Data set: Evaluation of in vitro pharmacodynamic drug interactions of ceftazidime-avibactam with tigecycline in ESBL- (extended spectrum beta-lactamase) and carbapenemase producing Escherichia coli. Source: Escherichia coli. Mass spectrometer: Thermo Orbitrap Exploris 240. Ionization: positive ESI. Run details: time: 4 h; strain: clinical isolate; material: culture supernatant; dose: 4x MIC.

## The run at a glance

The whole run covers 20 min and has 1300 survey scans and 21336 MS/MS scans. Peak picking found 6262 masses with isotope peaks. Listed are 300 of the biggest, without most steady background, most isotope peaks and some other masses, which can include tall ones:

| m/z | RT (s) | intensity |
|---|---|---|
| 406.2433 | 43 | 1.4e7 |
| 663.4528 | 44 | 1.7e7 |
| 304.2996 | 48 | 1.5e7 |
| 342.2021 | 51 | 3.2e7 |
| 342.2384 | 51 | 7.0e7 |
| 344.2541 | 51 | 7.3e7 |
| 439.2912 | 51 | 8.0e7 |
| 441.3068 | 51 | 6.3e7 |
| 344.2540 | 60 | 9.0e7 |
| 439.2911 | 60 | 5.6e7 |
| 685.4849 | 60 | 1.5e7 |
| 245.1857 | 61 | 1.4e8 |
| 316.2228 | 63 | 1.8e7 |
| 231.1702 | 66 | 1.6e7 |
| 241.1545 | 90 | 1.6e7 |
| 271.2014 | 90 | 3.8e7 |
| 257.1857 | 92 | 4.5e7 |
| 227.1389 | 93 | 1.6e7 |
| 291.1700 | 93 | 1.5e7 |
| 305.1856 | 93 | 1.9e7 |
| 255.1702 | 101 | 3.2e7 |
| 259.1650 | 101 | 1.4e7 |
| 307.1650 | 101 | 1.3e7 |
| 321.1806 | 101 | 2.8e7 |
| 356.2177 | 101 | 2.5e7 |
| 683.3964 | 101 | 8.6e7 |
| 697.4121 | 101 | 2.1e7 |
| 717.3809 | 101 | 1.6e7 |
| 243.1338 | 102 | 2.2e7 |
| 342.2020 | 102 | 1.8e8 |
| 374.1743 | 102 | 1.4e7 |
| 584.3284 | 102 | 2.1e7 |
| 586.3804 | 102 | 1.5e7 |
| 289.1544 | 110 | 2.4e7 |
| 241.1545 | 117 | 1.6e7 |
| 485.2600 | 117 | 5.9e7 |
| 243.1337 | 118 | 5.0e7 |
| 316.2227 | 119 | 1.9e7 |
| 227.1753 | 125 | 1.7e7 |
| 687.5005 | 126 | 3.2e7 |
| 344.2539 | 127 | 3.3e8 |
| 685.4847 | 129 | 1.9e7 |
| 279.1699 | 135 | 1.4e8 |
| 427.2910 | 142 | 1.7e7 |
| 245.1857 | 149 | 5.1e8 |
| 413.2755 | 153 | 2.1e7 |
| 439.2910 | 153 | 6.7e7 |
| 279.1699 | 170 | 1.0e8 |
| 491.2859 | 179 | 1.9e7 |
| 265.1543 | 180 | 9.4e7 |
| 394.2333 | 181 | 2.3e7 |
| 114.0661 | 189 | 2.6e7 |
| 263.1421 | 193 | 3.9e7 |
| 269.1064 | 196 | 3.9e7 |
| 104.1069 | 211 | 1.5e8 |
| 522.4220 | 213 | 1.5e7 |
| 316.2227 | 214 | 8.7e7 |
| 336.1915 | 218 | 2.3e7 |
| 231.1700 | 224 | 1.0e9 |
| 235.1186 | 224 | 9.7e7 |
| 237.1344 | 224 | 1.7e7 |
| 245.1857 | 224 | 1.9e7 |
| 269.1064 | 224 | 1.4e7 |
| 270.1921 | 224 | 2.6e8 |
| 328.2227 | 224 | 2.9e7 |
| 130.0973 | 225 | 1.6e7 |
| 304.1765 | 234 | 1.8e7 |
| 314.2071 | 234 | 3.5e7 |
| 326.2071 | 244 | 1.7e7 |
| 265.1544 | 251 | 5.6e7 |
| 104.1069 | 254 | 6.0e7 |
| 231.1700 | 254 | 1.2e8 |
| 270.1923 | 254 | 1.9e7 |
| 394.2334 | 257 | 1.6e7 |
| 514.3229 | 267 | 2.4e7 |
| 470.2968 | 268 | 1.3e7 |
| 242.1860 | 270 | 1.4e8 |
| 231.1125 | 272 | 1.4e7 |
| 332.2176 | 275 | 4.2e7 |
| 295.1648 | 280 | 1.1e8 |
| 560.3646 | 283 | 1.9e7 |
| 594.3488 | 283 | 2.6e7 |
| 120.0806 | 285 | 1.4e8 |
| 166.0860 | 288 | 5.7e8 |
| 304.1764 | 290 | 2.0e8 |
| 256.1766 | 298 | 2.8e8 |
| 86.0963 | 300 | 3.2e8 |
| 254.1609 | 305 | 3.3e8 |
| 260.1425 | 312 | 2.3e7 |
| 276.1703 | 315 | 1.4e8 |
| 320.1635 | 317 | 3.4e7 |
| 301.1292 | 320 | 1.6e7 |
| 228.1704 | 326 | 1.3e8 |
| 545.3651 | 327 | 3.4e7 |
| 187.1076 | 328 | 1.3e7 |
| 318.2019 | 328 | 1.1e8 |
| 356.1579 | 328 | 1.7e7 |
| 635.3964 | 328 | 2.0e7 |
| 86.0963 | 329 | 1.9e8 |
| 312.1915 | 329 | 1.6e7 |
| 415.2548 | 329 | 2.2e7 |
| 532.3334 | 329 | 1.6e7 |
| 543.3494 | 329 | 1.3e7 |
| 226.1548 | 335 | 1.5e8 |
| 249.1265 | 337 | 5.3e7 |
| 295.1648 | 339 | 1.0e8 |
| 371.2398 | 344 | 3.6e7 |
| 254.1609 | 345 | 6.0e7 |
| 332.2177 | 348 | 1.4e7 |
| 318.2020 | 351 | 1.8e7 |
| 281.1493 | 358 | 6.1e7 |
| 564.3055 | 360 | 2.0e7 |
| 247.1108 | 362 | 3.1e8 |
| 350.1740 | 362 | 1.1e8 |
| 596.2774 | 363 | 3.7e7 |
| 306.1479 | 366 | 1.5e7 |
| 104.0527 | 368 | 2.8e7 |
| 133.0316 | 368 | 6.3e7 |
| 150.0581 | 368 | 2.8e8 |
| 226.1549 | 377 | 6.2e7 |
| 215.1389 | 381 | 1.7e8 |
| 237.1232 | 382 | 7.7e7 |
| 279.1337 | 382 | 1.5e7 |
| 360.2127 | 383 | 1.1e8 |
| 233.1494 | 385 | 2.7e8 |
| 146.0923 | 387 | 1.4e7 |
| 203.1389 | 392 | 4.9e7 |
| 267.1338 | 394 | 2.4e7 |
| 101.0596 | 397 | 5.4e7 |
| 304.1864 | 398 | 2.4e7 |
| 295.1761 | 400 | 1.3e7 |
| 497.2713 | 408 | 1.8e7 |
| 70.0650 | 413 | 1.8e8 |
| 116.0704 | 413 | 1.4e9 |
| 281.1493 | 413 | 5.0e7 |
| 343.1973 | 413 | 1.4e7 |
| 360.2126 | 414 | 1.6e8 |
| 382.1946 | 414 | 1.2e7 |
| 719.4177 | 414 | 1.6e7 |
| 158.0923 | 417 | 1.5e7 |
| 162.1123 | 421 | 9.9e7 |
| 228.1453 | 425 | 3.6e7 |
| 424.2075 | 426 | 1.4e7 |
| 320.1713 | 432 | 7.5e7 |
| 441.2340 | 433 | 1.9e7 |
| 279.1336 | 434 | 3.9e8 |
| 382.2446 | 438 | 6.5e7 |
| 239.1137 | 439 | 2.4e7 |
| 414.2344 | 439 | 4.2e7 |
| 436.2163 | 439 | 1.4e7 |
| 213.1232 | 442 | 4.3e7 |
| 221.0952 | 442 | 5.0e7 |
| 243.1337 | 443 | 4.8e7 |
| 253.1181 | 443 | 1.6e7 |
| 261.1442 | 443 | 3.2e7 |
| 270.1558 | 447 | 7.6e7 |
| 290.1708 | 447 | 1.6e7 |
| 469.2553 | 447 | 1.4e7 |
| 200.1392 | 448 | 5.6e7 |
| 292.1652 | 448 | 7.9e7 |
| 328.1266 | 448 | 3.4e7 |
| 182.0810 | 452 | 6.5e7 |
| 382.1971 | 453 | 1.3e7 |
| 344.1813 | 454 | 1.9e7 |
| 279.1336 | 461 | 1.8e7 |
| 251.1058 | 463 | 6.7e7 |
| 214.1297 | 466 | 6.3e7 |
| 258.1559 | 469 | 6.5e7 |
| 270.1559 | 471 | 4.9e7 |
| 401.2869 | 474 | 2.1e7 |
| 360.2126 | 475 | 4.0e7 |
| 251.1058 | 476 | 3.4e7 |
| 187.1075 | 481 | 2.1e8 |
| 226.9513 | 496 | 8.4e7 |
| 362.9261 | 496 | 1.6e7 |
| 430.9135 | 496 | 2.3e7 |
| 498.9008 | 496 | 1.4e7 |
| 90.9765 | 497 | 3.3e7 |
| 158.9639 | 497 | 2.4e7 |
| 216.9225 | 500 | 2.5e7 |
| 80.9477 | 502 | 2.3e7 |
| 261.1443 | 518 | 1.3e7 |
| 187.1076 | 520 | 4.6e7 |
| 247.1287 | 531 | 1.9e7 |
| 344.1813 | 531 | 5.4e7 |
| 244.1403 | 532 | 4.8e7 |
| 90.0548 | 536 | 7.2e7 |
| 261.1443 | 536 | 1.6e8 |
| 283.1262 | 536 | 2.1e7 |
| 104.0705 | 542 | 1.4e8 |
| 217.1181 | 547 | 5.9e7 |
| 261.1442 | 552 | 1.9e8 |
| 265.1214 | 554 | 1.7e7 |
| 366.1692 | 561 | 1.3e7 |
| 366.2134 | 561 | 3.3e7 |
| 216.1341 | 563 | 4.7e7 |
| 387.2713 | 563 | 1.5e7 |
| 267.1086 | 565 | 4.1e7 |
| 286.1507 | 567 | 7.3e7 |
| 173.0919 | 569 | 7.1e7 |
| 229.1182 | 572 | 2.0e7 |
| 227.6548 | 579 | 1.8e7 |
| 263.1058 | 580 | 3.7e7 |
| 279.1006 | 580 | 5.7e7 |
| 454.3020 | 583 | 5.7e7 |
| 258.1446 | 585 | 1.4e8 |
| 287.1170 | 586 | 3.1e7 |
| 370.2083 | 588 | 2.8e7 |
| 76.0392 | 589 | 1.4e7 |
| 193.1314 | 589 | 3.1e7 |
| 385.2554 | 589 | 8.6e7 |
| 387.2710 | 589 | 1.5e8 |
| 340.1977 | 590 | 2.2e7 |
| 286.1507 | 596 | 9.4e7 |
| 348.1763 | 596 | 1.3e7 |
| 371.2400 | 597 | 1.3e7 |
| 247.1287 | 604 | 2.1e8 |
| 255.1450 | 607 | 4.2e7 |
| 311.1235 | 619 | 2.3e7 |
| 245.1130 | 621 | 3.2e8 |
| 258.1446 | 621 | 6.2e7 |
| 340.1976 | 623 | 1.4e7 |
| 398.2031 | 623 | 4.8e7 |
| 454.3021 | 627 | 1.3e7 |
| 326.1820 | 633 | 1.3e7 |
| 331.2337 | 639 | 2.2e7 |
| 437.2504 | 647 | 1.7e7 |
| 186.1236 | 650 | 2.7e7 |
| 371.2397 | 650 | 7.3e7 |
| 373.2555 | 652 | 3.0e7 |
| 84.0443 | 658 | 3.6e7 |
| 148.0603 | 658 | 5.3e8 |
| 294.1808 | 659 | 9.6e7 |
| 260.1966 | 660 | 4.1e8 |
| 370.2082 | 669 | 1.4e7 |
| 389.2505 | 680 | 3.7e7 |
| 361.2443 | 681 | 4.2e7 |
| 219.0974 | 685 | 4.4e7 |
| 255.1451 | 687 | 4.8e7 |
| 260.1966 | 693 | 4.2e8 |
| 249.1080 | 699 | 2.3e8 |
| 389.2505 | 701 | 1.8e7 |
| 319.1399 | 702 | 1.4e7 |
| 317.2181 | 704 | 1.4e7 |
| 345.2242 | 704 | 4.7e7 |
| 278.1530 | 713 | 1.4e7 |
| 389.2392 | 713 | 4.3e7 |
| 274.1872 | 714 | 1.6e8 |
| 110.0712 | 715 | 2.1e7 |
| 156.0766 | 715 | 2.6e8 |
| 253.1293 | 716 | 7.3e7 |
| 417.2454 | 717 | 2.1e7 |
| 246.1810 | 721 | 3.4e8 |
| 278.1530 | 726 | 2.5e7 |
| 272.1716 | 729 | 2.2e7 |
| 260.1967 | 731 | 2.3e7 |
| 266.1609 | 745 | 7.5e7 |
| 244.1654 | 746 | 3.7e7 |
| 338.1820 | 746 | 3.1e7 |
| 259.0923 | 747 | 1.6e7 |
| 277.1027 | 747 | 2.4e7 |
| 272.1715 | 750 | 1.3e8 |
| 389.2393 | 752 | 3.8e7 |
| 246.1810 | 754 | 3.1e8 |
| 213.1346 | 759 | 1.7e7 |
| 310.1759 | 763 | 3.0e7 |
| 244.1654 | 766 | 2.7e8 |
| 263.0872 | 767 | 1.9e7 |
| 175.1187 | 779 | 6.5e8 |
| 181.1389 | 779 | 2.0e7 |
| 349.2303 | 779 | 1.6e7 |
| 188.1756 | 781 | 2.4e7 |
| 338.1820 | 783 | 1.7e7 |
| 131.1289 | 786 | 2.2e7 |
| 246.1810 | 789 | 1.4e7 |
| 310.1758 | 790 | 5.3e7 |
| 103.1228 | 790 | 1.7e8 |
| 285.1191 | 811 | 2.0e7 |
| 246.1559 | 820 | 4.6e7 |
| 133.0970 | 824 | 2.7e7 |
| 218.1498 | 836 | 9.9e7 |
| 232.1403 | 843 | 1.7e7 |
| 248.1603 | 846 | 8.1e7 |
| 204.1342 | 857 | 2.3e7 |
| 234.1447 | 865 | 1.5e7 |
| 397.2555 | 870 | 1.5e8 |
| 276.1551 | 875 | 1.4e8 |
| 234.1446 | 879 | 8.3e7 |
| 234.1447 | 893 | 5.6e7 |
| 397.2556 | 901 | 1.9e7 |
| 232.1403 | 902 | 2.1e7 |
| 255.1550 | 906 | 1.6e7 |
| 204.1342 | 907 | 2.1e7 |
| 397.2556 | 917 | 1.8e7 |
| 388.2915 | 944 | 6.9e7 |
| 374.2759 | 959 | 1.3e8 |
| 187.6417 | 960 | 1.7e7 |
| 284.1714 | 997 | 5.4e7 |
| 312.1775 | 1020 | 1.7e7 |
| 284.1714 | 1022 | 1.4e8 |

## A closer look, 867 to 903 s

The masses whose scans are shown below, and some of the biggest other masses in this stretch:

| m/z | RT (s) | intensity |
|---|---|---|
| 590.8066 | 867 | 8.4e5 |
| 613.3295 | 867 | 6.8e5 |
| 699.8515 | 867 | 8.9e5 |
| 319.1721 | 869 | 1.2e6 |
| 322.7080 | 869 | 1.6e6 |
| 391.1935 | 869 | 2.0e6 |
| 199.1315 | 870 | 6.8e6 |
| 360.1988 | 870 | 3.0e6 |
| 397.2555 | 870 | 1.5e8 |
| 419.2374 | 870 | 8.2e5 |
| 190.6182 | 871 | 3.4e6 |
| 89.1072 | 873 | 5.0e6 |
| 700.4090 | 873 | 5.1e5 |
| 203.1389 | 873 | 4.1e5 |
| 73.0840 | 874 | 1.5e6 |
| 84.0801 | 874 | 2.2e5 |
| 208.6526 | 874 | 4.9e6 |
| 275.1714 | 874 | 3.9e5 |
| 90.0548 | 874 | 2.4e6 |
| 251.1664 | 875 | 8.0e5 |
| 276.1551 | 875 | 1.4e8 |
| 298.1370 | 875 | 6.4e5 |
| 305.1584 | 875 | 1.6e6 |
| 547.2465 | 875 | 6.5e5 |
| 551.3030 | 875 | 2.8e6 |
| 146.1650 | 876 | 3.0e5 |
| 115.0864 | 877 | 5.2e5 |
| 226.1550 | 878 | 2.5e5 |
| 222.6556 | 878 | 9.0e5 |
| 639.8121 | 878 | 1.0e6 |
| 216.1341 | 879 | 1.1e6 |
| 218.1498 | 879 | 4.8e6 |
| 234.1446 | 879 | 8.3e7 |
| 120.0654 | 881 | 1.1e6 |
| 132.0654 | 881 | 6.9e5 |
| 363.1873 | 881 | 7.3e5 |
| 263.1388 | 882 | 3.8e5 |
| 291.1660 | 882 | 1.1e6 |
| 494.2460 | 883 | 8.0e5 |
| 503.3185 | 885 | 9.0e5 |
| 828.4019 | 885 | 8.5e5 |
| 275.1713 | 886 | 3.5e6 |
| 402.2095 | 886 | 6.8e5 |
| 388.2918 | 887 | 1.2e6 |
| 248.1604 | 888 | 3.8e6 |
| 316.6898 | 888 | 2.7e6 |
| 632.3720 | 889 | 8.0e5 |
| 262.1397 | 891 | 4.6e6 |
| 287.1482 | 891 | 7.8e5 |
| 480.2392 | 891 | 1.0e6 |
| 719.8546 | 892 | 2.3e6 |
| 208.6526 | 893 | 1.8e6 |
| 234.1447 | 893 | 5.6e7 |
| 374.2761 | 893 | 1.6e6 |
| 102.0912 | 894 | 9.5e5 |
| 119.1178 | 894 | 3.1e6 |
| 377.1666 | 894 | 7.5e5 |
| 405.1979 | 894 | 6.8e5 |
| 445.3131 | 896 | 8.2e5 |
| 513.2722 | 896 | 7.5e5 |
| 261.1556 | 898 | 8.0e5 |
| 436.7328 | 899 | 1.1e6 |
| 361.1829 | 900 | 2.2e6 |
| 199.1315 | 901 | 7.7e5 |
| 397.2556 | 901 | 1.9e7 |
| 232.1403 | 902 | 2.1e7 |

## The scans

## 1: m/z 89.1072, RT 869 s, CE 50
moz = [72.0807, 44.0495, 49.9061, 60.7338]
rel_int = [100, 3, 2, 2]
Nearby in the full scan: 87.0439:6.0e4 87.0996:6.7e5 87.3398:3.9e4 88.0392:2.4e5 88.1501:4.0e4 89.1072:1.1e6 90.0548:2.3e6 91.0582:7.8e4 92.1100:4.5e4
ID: Likely formula C4H12N2 ([M+H]+, ion C4H13N2+).
Peaks: 72.0807 = C4H10N+
Possible structures for C4H12N2 [M+H]+ (probability): Putrescine, NCCCCN 37%; N-Ethylethylenediamine, CCNCCN 5%; 1,1-Dimethylethylenediamine, CN(C)CCN 4%; something else 54%

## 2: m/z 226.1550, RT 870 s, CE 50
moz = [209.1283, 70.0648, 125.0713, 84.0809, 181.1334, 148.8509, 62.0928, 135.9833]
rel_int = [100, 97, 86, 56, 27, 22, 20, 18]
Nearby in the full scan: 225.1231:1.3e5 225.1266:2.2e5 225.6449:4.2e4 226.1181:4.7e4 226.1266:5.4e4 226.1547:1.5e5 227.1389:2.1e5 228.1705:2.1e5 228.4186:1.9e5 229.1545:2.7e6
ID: Likely formula C11H19N3O2 ([M+H]+, ion C11H20N3O2+). Likely class: Carboxylic acids and derivatives.
Peaks: 70.0648 = C4H8N+; 84.0809 = C5H10N+; 125.0713 = C6H9N2O+; 181.1334 = C10H17N2O+; 209.1283 = C11H17N2O2+

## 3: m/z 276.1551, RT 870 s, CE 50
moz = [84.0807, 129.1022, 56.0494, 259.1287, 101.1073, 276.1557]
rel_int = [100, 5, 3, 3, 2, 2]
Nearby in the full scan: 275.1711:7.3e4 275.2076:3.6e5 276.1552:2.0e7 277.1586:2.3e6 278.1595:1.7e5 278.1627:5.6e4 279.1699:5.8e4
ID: Tentatively lysylglutamic acid, NCCCCC(N)C(=O)NC(CCC(=O)O)C(=O)O or a related isomer (C11H21N3O5, [M+H]+).
Peaks: 84.0807 = C5H10N+; 129.1022 = C6H13N2O+; 276.1557 = C11H22N3O5+ precursor

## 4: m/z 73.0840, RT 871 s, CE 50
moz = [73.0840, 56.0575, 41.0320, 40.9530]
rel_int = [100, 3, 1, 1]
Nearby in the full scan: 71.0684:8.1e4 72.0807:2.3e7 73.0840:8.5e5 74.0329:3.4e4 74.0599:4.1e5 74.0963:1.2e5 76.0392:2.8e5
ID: Composition C4H10N+; not identified further. What was isolated is the M+1 isotope of that ion.

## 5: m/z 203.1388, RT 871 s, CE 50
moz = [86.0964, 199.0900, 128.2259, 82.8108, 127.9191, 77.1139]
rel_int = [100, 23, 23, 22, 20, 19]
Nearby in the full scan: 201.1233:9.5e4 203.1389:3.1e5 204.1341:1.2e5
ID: Likely formula C9H18N2O3 ([M+H]+, ion C9H19N2O3+). Some main peaks are unassigned, so the spectrum may be mixed.

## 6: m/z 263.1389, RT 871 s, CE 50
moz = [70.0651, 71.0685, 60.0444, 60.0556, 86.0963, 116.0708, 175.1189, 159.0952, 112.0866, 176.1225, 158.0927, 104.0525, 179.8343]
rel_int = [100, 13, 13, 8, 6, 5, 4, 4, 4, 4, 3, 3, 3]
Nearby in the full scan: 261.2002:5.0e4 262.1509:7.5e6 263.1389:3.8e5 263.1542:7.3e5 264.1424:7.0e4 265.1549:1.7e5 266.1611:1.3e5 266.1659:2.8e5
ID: Likely formula C14H18N2O3 ([M+H]+, ion C14H19N2O3+). This scan alone may not settle the call. The spectrum may be mixed.
Peaks: 60.0444 = C2H6NO+; 70.0651 = C4H8N+; 86.0963 = C5H12N+; 116.0708 = C5H10NO2+
Possible structures for C14H18N2O3 [M+H]+ (probability): Prolylyphenylalanine, O=C(O)C(Cc1ccccc1)NC(=O)C1CCCN1 29%; something else 71%

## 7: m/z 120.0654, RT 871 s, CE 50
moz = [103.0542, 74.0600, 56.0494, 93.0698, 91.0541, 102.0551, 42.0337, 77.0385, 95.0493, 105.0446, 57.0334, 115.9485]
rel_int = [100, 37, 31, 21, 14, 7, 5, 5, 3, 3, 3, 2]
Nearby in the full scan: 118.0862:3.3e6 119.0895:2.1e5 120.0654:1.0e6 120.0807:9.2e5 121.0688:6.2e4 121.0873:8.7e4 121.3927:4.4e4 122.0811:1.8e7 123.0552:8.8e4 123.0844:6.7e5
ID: Composition C4H10NO3+; not identified further.

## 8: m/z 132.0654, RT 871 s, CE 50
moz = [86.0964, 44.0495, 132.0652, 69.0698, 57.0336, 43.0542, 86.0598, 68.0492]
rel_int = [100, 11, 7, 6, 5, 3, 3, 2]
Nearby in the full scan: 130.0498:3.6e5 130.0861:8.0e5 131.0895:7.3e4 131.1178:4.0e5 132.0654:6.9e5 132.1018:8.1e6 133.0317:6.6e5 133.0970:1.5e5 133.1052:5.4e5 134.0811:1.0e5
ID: Composition C5H10NO3+; not identified further. Some main peaks are unassigned, so the spectrum may be mixed. The spectrum may be mixed.

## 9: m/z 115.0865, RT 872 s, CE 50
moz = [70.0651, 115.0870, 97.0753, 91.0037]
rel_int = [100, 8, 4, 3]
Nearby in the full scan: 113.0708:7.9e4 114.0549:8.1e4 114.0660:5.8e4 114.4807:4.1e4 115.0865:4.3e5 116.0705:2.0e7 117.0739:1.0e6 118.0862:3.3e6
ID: Composition C5H11N2O+; not identified further.
Peaks: 70.0651 = C4H8N+; 115.0870 = C5H11N2O+ precursor

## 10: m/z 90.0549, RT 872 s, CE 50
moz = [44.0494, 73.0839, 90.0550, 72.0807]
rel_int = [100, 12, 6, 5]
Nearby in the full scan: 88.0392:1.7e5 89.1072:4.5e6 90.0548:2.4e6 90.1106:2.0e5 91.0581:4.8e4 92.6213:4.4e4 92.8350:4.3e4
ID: Tentatively Alanine, CC(N)C(=O)O (C3H7NO2, [M+H]+).
Peaks: 44.0494 = C2H6N+; 90.0550 = C3H8NO2+ precursor
Possible structures for C3H7NO2 [M+H]+ (probability): Alanine, CC(N)C(=O)O 65%; Sarcosine, CNCC(=O)O 6%; something else 29%

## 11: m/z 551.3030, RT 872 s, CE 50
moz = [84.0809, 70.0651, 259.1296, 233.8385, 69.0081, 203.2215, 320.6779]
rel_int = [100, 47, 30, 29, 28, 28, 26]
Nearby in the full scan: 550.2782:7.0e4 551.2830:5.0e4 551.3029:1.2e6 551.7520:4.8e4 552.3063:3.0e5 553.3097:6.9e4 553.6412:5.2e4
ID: Comes out with scan 3, and the two masses fit one molecule, C11H21N3O5, as [M+H]+ there and [2M+H]+ here. The ion is then C22H43N6O10+.
Peaks: 69.0081 = C2HN2O+; 70.0651 = C4H8N+; 84.0809 = C5H10N+

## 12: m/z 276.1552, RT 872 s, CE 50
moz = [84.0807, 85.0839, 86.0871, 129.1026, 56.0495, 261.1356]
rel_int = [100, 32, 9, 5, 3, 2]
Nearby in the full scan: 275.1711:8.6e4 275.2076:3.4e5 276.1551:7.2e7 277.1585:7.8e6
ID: Tentatively lysylglutamic acid, NCCCCC(N)C(=O)NC(CCC(=O)O)C(=O)O or a related isomer (C11H21N3O5, [M+H]+).
Peaks: 84.0807 = C5H10N+; 129.1026 = C6H13N2O+

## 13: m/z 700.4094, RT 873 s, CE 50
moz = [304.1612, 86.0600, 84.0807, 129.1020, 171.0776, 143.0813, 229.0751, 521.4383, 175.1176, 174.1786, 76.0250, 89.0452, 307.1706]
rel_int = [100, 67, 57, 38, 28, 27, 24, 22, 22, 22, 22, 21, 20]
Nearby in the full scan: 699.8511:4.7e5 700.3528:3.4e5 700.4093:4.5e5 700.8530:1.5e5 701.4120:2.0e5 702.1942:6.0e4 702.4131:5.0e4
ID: Low-mass fragments fit 143.0813 C6H11N2O2+, 129.1020 C6H13N2O+, 86.0600 C4H8NO+, 84.0807 C5H10N+. Often a marker: 84.0807 (lysine or pipecolate immonium); isomers are possible. The spectrum may be mixed.

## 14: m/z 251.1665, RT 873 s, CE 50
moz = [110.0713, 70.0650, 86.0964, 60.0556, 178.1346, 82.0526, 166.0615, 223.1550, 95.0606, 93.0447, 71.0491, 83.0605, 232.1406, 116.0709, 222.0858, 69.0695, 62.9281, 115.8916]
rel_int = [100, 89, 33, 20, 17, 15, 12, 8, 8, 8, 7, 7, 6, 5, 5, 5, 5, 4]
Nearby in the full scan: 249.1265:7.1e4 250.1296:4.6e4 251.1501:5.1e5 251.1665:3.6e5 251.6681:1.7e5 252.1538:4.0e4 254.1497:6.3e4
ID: Unknown. The spectrum may be mixed.

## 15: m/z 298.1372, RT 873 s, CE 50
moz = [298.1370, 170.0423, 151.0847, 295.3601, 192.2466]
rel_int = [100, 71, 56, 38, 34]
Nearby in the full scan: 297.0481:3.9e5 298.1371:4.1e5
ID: Comes out with scan 3, and together they fit one molecule, C11H21N3O5, as [M+H]+ there and [M+Na]+ here. The ion is then C11H21N3NaO5+.
Peaks: 151.0847 = C6H12N2NaO+; 170.0423 = C5H9NNaO4+; 298.1370 = C11H21N3NaO5+ precursor

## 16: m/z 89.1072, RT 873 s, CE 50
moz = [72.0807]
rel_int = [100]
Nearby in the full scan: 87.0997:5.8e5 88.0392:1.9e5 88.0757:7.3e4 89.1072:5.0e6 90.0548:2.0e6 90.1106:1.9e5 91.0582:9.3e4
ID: Composition C4H13N2+; not identified further. This scan alone may not settle the call.
Peaks: 72.0807 = C4H10N+
Possible structures for C4H12N2 [M+H]+ (probability): Putrescine, NCCCCN 14%; 1,1-Dimethylethylenediamine, CN(C)CCN 4%; N'-methylpropane-1,3-diamine, CNCCCN 3%; N-Ethylethylenediamine, CCNCCN 3%; something else 76%

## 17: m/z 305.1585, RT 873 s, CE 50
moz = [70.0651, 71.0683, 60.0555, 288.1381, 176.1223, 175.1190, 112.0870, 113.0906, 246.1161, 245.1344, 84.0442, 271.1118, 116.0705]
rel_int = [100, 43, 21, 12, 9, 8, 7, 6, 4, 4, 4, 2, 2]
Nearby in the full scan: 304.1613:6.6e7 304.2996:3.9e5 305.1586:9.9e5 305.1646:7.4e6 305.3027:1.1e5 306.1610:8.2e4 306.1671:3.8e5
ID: Low-mass fragments fit 112.0870 C5H10N3+, 70.0651 C4H8N+. Often a marker: 70.0651 (proline immonium); isomers are possible. The spectrum may be mixed.

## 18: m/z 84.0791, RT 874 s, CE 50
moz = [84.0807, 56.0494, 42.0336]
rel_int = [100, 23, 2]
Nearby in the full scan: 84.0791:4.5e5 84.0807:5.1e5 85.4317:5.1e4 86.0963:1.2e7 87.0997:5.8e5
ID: Elutes with scan 3, whose fragments include this mass, so it may be a piece formed before the scan. Without that clue: Likely formula C5H9N ([M+H]+, ion C5H10N+).
Peaks: 42.0336 = C2H4N+; 56.0494 = C3H6N+; 84.0807 = C5H10N+ precursor
Possible structures for C5H9N [M+H]+ (probability): Pentanenitrile, CCCCC#N 11%; 2-ethyl-3-methyl-2H-azirine, CCC1N=C1C 5%; 2-Methylbutyronitrile, CCC(C)C#N 5%; something else 79%

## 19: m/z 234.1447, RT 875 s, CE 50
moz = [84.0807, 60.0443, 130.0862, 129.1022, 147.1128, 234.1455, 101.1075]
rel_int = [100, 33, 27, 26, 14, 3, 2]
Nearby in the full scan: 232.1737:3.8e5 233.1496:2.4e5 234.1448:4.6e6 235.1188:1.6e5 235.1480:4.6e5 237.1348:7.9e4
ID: [M+H]+ of C9H19N3O4; probably Seryl-lysine, NCCCCC(NC(=O)C(N)CO)C(=O)O or a near isomer.
Peaks: 60.0443 = C2H6NO+; 84.0807 = C5H10N+; 129.1022 = C6H13N2O+; 130.0862 = C6H12NO2+; 147.1128 = C6H15N2O2+; 234.1455 = C9H20N3O4+ precursor

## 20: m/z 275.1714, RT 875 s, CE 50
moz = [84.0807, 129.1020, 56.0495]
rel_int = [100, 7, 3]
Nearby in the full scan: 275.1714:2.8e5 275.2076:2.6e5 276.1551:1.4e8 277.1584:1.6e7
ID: Low-mass fragments fit 129.1020 C6H13N2O+, 84.0807 C5H10N+. Often a marker: 84.0807 (lysine or pipecolate immonium); isomers are possible.

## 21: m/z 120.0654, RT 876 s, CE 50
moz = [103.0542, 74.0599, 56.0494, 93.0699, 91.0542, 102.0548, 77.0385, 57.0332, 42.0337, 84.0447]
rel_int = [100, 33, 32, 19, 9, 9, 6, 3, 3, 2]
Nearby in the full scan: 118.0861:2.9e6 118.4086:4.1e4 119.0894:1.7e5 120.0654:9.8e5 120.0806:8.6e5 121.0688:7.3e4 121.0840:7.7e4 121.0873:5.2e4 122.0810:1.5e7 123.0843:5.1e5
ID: Composition C4H10NO3+; not identified further.

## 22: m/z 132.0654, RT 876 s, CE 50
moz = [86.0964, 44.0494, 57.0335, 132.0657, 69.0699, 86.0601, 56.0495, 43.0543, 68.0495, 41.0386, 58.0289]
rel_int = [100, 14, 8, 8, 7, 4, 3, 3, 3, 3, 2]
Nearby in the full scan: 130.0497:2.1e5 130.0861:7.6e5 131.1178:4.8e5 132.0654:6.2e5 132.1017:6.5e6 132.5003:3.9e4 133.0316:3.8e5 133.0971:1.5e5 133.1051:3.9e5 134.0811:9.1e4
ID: Composition C5H10NO3+; not identified further. Some main peaks are unassigned, so the spectrum may be mixed. The spectrum may be mixed.

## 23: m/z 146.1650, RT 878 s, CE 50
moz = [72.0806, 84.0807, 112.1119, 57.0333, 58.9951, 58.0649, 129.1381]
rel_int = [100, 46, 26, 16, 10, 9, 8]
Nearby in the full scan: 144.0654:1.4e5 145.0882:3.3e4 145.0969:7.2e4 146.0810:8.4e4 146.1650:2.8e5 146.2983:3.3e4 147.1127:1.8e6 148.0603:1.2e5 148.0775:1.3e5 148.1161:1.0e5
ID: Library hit: spermidine; C7H19N3; [M+H]+; NCCCCNCCCN.
Peaks: 58.0649 = C3H8N+; 72.0806 = C4H10N+ (piece *CCCCN); 129.1381 = C7H17N2+

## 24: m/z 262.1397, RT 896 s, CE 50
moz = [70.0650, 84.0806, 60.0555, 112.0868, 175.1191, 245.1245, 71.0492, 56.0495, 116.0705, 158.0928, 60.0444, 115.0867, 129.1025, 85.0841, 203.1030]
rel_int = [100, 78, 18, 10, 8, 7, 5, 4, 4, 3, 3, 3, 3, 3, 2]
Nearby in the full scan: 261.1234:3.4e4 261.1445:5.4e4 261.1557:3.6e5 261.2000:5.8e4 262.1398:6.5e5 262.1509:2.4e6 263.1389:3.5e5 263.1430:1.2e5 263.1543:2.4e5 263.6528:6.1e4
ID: Tentatively Alpha-Aspartyl-lysine, NCCCCC(NC(=O)C(N)CC(=O)O)C(=O)O or a related isomer (C10H19N3O5, [M+H]+). Likely class: Carboxylic acids and derivatives. The spectrum may be mixed.
Peaks: 56.0495 = C3H6N+; 70.0650 = C4H8N+; 71.0492 = C4H7O+; 84.0806 = C5H10N+; 112.0868 = C5H10N3+

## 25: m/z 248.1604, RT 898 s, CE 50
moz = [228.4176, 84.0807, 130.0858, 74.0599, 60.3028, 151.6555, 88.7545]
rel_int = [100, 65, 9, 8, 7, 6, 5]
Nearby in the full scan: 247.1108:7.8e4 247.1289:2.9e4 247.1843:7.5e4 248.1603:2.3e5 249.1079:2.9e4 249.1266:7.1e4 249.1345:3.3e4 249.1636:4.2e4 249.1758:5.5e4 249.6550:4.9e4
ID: Likely formula C10H21N3O4 ([M+H]+, ion C10H22N3O4+). Some main peaks are unassigned, so the spectrum may be mixed.

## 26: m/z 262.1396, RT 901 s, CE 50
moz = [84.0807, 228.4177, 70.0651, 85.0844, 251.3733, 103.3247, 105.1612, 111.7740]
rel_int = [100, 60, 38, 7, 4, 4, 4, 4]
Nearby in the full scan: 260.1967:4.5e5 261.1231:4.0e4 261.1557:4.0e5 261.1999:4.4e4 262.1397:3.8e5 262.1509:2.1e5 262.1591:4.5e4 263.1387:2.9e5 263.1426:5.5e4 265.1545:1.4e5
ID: Tentatively Alpha-Aspartyl-lysine, NCCCCC(NC(=O)C(N)CC(=O)O)C(=O)O or a related isomer (C10H19N3O5, [M+H]+). Likely class: Carboxylic acids and derivatives. This scan alone may not settle the call.
Peaks: 70.0651 = C4H8N+; 84.0807 = C5H10N+

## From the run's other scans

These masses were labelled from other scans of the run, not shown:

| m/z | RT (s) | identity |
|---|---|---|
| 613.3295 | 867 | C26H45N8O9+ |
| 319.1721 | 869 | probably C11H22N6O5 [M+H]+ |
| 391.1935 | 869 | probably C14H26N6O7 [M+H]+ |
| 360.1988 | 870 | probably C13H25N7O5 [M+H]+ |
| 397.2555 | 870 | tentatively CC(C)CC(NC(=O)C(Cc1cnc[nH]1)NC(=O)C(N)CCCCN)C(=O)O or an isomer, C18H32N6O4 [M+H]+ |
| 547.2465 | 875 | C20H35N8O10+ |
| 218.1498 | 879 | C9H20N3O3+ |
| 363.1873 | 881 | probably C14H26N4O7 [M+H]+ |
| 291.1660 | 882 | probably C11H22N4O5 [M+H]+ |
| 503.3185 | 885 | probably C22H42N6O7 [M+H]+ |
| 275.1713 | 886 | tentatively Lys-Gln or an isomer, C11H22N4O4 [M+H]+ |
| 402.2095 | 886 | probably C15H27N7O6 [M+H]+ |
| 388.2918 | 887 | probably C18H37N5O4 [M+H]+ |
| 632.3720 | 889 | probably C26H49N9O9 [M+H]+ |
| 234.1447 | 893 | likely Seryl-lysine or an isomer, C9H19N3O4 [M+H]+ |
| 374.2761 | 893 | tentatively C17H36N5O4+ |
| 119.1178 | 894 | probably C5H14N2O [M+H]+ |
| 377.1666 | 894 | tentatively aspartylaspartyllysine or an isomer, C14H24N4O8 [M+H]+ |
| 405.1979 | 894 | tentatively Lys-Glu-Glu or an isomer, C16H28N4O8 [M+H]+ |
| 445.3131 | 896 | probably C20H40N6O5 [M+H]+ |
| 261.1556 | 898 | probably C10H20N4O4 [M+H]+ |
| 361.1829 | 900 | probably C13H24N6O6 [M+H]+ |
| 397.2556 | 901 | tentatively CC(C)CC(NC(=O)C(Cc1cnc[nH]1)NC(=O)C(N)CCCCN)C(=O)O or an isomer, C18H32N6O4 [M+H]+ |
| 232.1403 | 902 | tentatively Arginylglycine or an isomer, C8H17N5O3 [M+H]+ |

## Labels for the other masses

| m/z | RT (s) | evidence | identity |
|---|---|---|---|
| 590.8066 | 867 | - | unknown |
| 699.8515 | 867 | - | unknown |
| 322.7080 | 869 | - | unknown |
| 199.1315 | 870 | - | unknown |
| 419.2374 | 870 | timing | probably [M+Na]+ of the molecule that gives 397.2555 (C18H32N6O4) |
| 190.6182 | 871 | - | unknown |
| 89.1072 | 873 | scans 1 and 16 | probably C4H12N2 [M+H]+ |
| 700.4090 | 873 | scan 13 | unknown |
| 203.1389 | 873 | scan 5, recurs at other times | probably C9H18N2O3 [M+H]+ (the spectrum may be mixed) (perhaps background, or a peak's tail) |
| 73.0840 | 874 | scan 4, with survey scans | probably an isotope peak of 72.0807 |
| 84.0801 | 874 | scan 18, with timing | C5H10N+, probably an in-source fragment of the molecule that gives 276.1551 (tentatively lysylglutamic acid or an isomer) |
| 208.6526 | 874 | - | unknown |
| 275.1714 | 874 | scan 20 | unknown |
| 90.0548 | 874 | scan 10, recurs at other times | tentatively Alanine, C3H7NO2 [M+H]+ (perhaps background, or a peak's tail) |
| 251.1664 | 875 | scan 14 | unknown |
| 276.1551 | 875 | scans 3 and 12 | tentatively lysylglutamic acid or an isomer, C11H21N3O5 [M+H]+ |
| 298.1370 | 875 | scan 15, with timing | probably [M+Na]+ of the molecule that gives 276.1551 (tentatively lysylglutamic acid or an isomer) |
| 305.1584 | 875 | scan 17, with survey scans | probably an isotope peak of 304.1612 |
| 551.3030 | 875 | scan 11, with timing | probably [2M+H]+ of the molecule that gives 276.1551 (tentatively lysylglutamic acid or an isomer) |
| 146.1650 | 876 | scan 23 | putatively spermidine, C7H19N3 [M+H]+ |
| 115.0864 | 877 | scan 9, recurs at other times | C5H11N2O+ (perhaps background, or a peak's tail) |
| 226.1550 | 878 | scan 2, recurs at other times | probably C11H19N3O2 [M+H]+ (perhaps background, or a peak's tail) |
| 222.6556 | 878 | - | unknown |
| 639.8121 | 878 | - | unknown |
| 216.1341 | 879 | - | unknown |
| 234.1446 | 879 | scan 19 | likely Seryl-lysine or an isomer, C9H19N3O4 [M+H]+ |
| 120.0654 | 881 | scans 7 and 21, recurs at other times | probably C4H10NO3+ (perhaps background, or a peak's tail) |
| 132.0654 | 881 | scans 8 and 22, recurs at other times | probably C5H10NO3+ (the spectrum may be mixed) (perhaps background, or a peak's tail) |
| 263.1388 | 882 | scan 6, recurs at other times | probably C14H18N2O3 [M+H]+ (the spectrum may be mixed) (perhaps background, or a peak's tail) |
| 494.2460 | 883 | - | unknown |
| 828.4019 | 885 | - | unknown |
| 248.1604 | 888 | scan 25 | probably C10H21N3O4 [M+H]+ (the spectrum may be mixed) |
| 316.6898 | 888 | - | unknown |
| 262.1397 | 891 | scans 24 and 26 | tentatively Alpha-Aspartyl-lysine or an isomer, C10H19N3O5 [M+H]+ (the spectrum may be mixed) |
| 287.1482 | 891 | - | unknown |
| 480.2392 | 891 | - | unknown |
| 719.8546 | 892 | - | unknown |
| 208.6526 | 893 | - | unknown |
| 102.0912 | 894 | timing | probably [M+H-NH3]+ of the molecule that gives 119.1178 (C5H14N2O) |
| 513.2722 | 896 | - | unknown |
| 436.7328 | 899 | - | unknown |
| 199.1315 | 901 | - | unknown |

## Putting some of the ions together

- At 870 s, 2 masses probably come from one molecule, tentatively CC(C)CC(NC(=O)C(Cc1cnc[nH]1)NC(=O)C(N)CCCCN)C(=O)O or an isomer (C18H32N6O4): 397.2555 [M+H]+ and 419.2374 [M+Na]+.
- At 875 s, 4 masses probably come from one molecule, tentatively lysylglutamic acid or an isomer (C11H21N3O5): 276.1551 [M+H]+, 298.1370 [M+Na]+, 551.3030 [2M+H]+ and 84.0801 fragment.
- At 894 s, 2 masses probably come from one molecule, C5H14N2O: 119.1178 [M+H]+ and 102.0912 [M+H-NH3]+.